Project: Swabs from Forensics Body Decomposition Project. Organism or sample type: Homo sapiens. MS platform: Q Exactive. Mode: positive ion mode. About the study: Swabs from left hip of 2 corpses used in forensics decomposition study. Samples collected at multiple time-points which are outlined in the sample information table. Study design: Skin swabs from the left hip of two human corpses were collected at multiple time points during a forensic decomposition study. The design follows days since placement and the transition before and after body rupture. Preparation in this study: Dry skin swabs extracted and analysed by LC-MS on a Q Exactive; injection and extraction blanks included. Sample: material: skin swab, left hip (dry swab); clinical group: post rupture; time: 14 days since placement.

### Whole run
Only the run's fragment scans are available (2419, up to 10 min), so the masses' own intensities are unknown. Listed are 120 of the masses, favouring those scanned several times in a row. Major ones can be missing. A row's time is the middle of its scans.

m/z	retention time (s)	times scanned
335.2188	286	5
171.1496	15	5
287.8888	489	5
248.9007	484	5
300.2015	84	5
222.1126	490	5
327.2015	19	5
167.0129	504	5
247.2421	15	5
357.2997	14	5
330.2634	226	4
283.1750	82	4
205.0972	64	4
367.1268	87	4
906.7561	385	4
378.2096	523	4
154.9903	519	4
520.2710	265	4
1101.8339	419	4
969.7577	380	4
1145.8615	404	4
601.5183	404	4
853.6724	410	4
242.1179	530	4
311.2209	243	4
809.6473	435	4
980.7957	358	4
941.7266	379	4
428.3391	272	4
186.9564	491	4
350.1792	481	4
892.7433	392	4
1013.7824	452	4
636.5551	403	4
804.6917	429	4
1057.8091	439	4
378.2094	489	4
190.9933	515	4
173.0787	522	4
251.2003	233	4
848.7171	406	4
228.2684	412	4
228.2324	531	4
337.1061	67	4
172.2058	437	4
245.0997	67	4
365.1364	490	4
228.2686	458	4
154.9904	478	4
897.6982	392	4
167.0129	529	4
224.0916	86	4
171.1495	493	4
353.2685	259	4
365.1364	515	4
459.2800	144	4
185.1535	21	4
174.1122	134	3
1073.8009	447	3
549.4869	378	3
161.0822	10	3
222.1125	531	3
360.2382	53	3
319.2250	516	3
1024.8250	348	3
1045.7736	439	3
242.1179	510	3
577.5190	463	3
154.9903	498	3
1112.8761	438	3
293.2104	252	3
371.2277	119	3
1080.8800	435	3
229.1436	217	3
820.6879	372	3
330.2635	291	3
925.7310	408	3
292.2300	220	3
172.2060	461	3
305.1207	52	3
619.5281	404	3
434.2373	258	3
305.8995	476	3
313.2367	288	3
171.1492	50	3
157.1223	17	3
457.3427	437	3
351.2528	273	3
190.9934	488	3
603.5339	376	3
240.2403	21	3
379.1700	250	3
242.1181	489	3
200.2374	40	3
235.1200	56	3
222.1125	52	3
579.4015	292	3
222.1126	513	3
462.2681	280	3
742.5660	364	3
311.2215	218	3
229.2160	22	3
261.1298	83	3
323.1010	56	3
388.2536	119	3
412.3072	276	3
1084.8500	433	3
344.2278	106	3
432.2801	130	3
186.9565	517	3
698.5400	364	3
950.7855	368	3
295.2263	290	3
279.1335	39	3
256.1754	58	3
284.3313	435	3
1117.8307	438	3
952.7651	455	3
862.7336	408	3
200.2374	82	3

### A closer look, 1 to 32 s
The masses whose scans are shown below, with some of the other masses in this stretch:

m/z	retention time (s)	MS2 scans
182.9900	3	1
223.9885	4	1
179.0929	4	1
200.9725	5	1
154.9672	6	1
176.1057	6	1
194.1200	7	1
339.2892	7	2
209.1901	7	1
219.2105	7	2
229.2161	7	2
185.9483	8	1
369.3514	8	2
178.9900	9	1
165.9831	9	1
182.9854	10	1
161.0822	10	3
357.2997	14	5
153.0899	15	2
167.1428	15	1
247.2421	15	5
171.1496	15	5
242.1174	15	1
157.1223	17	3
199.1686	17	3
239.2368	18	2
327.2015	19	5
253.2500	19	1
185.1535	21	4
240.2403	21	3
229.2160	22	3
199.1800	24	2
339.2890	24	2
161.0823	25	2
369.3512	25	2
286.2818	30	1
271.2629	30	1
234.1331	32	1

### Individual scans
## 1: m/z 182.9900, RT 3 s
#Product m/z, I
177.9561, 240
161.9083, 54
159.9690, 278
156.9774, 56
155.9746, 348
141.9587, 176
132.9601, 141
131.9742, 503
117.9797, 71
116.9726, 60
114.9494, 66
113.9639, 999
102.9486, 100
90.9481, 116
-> Likely inorganic or metal-containing ion.

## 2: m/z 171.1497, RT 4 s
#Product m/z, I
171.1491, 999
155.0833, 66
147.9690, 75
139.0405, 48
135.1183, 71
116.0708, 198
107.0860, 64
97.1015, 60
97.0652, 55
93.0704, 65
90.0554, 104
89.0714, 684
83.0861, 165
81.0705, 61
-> Ion C9H19N2O+, likely [M+H]+ of C9H18N2O; structure open. A better scan would help confirm this.
Annotated peaks: 81.0705 = C6H9+ loss of C3H10N2O | 83.0861 = C6H11+ loss of C3H8N2O | 89.0714 = C3H9N2O+ loss of C6H10 | 93.0704 = C7H9+ | 97.0652 = C6H9O+ loss of C3H10N2 | 97.1015 = C7H13+ loss of C2H6N2O | 107.0860 = C8H11+ | 171.1491 = precursor

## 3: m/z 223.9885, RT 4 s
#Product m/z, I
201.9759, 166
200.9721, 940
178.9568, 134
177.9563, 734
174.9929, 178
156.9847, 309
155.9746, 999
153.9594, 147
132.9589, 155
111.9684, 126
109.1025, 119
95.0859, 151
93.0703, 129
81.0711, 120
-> Likely inorganic or metal-containing ion.

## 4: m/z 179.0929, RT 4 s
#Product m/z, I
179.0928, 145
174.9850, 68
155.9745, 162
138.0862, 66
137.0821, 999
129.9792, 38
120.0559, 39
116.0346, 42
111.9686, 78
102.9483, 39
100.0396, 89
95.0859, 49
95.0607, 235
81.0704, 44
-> Ion formula probably C8H11N4O+.
Annotated peaks: 81.0704 = C6H9+ loss of C2H2N4O | 95.0607 = C5H7N2+ loss of C3H4N2O | 137.0821 = C6H9N4+ loss of C2H2O | 179.0928 = precursor

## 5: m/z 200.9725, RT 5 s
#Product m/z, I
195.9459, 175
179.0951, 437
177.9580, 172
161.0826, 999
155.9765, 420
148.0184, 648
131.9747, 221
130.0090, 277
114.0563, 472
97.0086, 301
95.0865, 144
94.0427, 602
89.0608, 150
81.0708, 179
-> Likely inorganic or metal-containing ion. A better scan would help confirm this.

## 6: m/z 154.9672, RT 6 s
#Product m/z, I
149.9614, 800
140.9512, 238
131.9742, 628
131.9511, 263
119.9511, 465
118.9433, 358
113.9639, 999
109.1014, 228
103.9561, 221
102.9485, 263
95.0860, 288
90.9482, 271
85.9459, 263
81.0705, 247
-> Likely inorganic or metal-containing ion.

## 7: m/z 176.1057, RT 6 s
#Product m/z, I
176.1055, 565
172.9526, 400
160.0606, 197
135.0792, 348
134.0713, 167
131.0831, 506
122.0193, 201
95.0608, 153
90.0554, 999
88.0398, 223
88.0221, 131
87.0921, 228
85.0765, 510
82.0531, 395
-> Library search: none. No confident formula. Low-mass fragments fit 134.0713 C7H8N3+.

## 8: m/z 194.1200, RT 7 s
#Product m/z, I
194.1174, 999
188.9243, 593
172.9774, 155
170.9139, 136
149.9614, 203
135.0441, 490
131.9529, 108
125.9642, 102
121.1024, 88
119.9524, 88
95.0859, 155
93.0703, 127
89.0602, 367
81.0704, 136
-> Ion formula probably C11H16NO2+.

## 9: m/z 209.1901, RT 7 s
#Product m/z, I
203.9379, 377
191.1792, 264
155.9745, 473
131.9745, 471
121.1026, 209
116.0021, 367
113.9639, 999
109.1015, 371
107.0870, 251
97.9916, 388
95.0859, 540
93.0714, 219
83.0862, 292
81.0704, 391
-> Ion formula probably C14H25O+. Some main peaks are unassigned, so the spectrum may be mixed.

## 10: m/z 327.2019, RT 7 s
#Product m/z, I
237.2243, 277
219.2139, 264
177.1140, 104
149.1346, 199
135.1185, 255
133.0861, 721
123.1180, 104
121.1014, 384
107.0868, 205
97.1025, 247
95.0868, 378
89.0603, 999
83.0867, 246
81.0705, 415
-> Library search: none. Candidate ion formulas, none certain: C14H31O8+, score 0.24. Low-mass fragments fit 123.1180 C9H15+, 89.0603 C4H9O2+, 81.0705 C6H9+. Commonly read as 89.0603 (polyethylene glycol unit), though other structures fit.

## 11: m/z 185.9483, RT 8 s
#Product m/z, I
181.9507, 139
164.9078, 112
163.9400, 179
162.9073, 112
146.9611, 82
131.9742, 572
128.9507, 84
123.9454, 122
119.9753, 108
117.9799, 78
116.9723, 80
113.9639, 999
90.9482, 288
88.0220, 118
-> Likely inorganic or metal-containing ion.

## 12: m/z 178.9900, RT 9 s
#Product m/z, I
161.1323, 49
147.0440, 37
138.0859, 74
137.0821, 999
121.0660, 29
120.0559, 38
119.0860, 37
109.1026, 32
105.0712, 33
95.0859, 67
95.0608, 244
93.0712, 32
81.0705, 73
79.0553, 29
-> Likely inorganic or metal-containing ion. A better scan would help confirm this.

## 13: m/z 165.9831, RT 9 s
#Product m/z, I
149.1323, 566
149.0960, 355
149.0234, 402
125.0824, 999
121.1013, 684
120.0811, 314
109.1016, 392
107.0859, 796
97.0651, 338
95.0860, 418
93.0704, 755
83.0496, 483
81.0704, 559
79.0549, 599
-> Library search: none. No confident formula.

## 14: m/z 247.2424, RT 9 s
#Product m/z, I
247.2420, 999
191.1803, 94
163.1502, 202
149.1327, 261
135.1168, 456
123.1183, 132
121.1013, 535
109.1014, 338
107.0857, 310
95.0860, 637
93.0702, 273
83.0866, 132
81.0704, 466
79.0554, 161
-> Ion formula C18H31+; adduct and structure open.
Annotated peaks: 79.0554 = C6H7+ | 81.0704 = C6H9+ | 83.0866 = C6H11+ | 93.0702 = C7H9+ | 95.0860 = C7H11+ | 107.0857 = C8H11+ | 109.1014 = C8H13+ | 135.1168 = C10H15+ | 149.1327 = C11H17+ loss of C7H14 | 191.1803 = C14H23+ loss of C4H8 | 247.2420 = precursor

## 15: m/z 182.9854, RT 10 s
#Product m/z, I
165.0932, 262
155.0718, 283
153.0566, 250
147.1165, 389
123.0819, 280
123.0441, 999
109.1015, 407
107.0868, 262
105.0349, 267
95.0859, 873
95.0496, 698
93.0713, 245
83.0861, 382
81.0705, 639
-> Likely inorganic or metal-containing ion. A better scan would help confirm this.

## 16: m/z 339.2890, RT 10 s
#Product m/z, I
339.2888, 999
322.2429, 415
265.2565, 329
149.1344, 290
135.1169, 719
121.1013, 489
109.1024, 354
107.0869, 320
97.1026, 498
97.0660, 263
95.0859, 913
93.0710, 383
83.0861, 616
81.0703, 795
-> Ion formula C21H39O3+; adduct and structure open. Another ion of the same compound would help confirm this.
Annotated peaks: 81.0703 = C6H9+ | 83.0861 = C6H11+ | 93.0710 = C7H9+ | 95.0859 = C7H11+ | 97.0660 = C6H9O+ | 135.1169 = C10H15+ | 339.2888 = precursor

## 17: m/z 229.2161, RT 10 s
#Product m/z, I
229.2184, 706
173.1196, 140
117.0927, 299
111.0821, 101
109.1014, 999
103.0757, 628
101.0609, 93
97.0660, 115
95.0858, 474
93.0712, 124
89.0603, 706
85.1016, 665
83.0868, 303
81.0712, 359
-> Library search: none. Candidate ion formulas, none certain: C14H29O2+, score 0.77. If right, neutral C14H28O2, [M+H]+. Assuming C14H29O2+: assigned ions: 109.1014 C8H13+, 103.0757 C5H11O2+, 101.0609 C5H9O2+, 97.0660 C6H9O+, 95.0858 C7H11+, 85.1016 C6H13+.

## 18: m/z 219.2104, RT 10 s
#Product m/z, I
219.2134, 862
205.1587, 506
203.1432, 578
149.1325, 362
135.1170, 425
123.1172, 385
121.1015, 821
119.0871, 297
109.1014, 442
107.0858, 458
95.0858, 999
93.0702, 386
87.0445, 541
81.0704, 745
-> Ion formula C16H27+; adduct and structure open.
Annotated peaks: 81.0704 = C6H9+ | 93.0702 = C7H9+ | 95.0858 = C7H11+ | 107.0858 = C8H11+ | 109.1014 = C8H13+ | 123.1172 = C9H15+ loss of C7H12 | 135.1170 = C10H15+ loss of C6H12 | 149.1325 = C11H17+ loss of C5H10 | 219.2134 = precursor

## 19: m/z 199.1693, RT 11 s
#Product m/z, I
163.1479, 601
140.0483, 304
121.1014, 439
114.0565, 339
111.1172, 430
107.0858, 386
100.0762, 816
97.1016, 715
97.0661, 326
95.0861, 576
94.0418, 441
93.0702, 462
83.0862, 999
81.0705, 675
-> Ion formula C12H23O2+; adduct and structure open.
Annotated peaks: 81.0705 = C6H9+ | 83.0862 = C6H11+ | 93.0702 = C7H9+ | 95.0861 = C7H11+ | 97.1016 = C7H13+ | 107.0858 = C8H11+ | 111.1172 = C8H15+ loss of C4H8O2 | 163.1479 = C12H19+ loss of 2 H2O

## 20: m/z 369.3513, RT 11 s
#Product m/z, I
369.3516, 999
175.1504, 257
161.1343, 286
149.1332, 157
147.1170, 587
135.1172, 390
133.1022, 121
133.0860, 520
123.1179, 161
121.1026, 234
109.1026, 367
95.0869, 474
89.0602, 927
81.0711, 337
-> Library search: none. No confident formula. Low-mass fragments fit 149.1332 C11H17+, 147.1170 C11H15+, 135.1172 C10H15+, 123.1179 C9H15+, 89.0602 C4H9O2+. Commonly read as 89.0602 (polyethylene glycol unit), though other structures fit.

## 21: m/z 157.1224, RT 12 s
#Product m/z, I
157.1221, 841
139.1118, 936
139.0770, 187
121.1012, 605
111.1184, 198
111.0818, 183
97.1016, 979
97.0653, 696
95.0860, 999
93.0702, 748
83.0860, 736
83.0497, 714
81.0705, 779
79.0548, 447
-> Ion C9H17O2+, likely [M+H]+ of C9H16O2; structure open. Class: Lactones.
Chance of each structure for C9H16O2 [M+H]+: Delta-nonalactone, CCCCC1CCCC(=O)O1 0.31 | -Nonanolactone, CCCCCC1CCC(=O)O1 0.10 | 3-Methyl-4-octanolide, CCCCC1OC(=O)CC1C 0.03 | something else 0.56
Annotated peaks: 79.0548 = C6H7+ | 81.0705 = C6H9+ loss of C3H8O2 | 83.0497 = C5H7O+ loss of C4H10O | 83.0860 = C6H11+ loss of C3H6O2 | 93.0702 = C7H9+ | 95.0860 = C7H11+ loss of C2H6O2 | 97.0653 = C6H9O+ loss of C3H8O | 97.1016 = C7H13+ loss of C2H4O2 | 139.1118 = C9H15O+ loss of H2O | 157.1221 = precursor

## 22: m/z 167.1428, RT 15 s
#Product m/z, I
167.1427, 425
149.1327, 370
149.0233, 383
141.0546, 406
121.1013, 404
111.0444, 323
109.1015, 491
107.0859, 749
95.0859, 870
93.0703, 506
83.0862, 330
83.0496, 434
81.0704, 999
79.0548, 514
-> Ion formula C11H19O+; adduct and structure open.
Annotated peaks: 79.0548 = C6H7+ loss of C5H12O | 81.0704 = C6H9+ loss of C5H10O | 83.0496 = C5H7O+ loss of C6H12 | 83.0862 = C6H11+ loss of C5H8O | 93.0703 = C7H9+ loss of C4H10O | 95.0859 = C7H11+ loss of C4H8O | 107.0859 = C8H11+ loss of C3H8O | 109.1015 = C8H13+ loss of C3H6O | 149.1327 = C11H17+ loss of H2O | 167.1427 = precursor

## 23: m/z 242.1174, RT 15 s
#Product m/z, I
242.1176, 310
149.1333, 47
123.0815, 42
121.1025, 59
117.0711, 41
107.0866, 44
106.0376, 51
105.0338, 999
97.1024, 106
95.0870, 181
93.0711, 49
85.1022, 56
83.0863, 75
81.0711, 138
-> Ion formula probably C15H16NO2+.
Annotated peaks: 83.0863 = C6H11+ | 105.0338 = C7H5O+ | 107.0866 = C8H11+ | 117.0711 = C9H9+ | 123.0815 = C8H11O+ | 242.1176 = precursor

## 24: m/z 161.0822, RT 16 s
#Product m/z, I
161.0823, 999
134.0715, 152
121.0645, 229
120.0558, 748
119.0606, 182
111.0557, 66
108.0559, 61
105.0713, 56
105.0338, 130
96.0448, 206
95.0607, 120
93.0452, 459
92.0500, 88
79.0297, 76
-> Ion formula C8H9N4+; adduct and structure open.
Annotated peaks: 79.0297 = C4H3N2+ loss of C4H6N2 | 92.0500 = C6H6N+ loss of C2H3N3 | 93.0452 = C5H5N2+ loss of C3H4N2 | 95.0607 = C5H7N2+ loss of C3H2N2 | 108.0559 = C5H6N3+ loss of C3H3N | 119.0606 = C7H7N2+ loss of CH2N2 | 120.0558 = C6H6N3+ loss of C2H3N | 121.0645 = C6H7N3+• | 134.0715 = C7H8N3+ loss of HCN | 161.0823 = precursor

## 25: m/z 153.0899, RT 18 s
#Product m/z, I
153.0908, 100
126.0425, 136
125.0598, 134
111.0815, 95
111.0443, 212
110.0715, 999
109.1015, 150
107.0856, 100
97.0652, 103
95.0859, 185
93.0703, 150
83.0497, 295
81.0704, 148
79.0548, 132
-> Ion formula probably C9H13O2+.
Chance of each structure for C9H12O2 [M+H]+: 3,5-Dimethoxytoluene, COc1cc(C)cc(OC)c1 0.18 | Trimethylhydroquinone, Cc1cc(O)c(C)c(C)c1O 0.07 | 4-methyl-2-propylcyclopent-4-ene-1,3-dione, CCCC1C(=O)C=C(C)C1=O 0.07 | 1-(5-methoxycyclohexa-1,4-dien-1-yl)ethanone, COC1=CCC=C(C(C)=O)C1 0.05 | something else 0.63
Annotated peaks: 79.0548 = C6H7+ loss of C3H6O2 | 81.0704 = C6H9+ loss of C3H4O2 | 83.0497 = C5H7O+ loss of C4H6O | 93.0703 = C7H9+ loss of C2H4O2 | 95.0859 = C7H11+ loss of C2H2O2 | 97.0652 = C6H9O+ loss of C3H4O | 107.0856 = C8H11+ loss of CH2O2 | 109.1015 = C8H13+ loss of CO2 | 111.0443 = C6H7O2+ loss of C3H6 | 111.0815 = C7H11O+ loss of C2H2O | 125.0598 = C7H9O2+ loss of C2H4 | 153.0908 = precursor

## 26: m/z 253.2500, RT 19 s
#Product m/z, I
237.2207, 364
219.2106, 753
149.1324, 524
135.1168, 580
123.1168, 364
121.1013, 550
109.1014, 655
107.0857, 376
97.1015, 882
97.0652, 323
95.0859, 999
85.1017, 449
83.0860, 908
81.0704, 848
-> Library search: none. No confident formula.

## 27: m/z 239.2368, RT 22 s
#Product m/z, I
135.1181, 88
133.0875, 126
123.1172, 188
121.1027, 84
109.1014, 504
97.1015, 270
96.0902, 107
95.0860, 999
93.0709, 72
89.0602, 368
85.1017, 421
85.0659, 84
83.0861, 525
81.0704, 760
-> Ion formula C16H31O+; adduct and structure open. Class: Fatty Acyls.
Annotated peaks: 81.0704 = C6H9+ | 83.0861 = C6H11+ | 85.0659 = C5H9O+ | 85.1017 = C6H13+ | 93.0709 = C7H9+ | 95.0860 = C7H11+ | 97.1015 = C7H13+ | 109.1014 = C8H13+ | 123.1172 = C9H15+

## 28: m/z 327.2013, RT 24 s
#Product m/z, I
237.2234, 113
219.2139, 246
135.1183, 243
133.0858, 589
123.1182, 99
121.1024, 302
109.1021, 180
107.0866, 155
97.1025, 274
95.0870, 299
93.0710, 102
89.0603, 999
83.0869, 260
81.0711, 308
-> Ion formula C14H31O8+; adduct and structure open. A better scan would help confirm this.

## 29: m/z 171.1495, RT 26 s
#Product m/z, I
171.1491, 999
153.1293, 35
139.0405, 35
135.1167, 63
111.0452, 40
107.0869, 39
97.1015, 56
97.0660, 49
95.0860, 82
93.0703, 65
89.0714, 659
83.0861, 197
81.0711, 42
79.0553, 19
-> Ion C9H19N2O+, likely [M+H]+ of C9H18N2O; structure open.
Chance of each structure for C9H18N2O [M+H]+: 3-Cyclohexyl-1,1-dimethylurea, CN(C)C(=O)NC1CCCCC1 0.25 | 1-Cyclohexyl-3-ethylurea, CCNC(=O)NC1CCCCC1 0.05 | something else 0.70
Annotated peaks: 83.0861 = C6H11+ loss of C3H8N2O | 89.0714 = C3H9N2O+ loss of C6H10 | 93.0703 = C7H9+ | 95.0860 = C7H11+ loss of C2H8N2O | 97.1015 = C7H13+ loss of C2H6N2O | 171.1491 = precursor

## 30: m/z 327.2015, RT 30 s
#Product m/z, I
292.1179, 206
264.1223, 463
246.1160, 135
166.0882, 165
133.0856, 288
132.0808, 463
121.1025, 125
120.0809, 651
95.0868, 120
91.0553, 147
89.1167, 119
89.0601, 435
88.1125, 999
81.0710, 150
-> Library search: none. Candidate ion formulas, none certain: C15H27N4O4+, score 0.09. Low-mass fragments fit 132.0808 C9H10N+, 120.0809 C8H10N+, 91.0553 C7H7+, 89.0601 C4H9O2+, 88.1125 C5H14N+. Commonly read as 120.0809 (phenylalanine immonium), 89.0601 (polyethylene glycol unit), though other structures fit.

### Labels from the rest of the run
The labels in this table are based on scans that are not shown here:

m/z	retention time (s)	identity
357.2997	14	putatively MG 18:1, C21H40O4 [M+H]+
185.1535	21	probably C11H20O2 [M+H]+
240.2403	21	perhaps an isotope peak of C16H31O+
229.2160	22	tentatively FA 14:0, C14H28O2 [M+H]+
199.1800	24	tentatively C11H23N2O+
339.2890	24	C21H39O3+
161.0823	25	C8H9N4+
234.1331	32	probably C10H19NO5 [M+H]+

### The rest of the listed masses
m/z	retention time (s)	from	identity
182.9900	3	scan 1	probably an inorganic or metal-containing ion
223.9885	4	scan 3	probably an inorganic or metal-containing ion
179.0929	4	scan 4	tentatively C8H11N4O+
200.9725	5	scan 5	probably an inorganic or metal-containing ion
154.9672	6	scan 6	probably an inorganic or metal-containing ion
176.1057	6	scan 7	not assigned
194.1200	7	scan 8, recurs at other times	tentatively C11H16NO2+ (perhaps background, or a peak's tail)
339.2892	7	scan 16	probably C21H39O3+
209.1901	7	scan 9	tentatively C14H25O+ (the spectrum may be mixed)
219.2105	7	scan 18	C16H27+
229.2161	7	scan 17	not assigned
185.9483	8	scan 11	probably an inorganic or metal-containing ion
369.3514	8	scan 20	not assigned
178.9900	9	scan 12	probably an inorganic or metal-containing ion
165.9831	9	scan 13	not assigned
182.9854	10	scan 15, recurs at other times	probably an inorganic or metal-containing ion (perhaps background, or a peak's tail)
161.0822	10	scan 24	C8H9N4+
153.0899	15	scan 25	tentatively C9H13O2+
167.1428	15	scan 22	C11H19O+
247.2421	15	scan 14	C18H31+
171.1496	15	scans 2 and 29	probably C9H18N2O [M+H]+
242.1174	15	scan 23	tentatively C15H16NO2+
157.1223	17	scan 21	probably C9H16O2 [M+H]+
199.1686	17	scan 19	C12H23O2+
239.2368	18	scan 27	C16H31O+
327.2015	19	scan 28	probably C14H31O8+
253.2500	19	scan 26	not assigned
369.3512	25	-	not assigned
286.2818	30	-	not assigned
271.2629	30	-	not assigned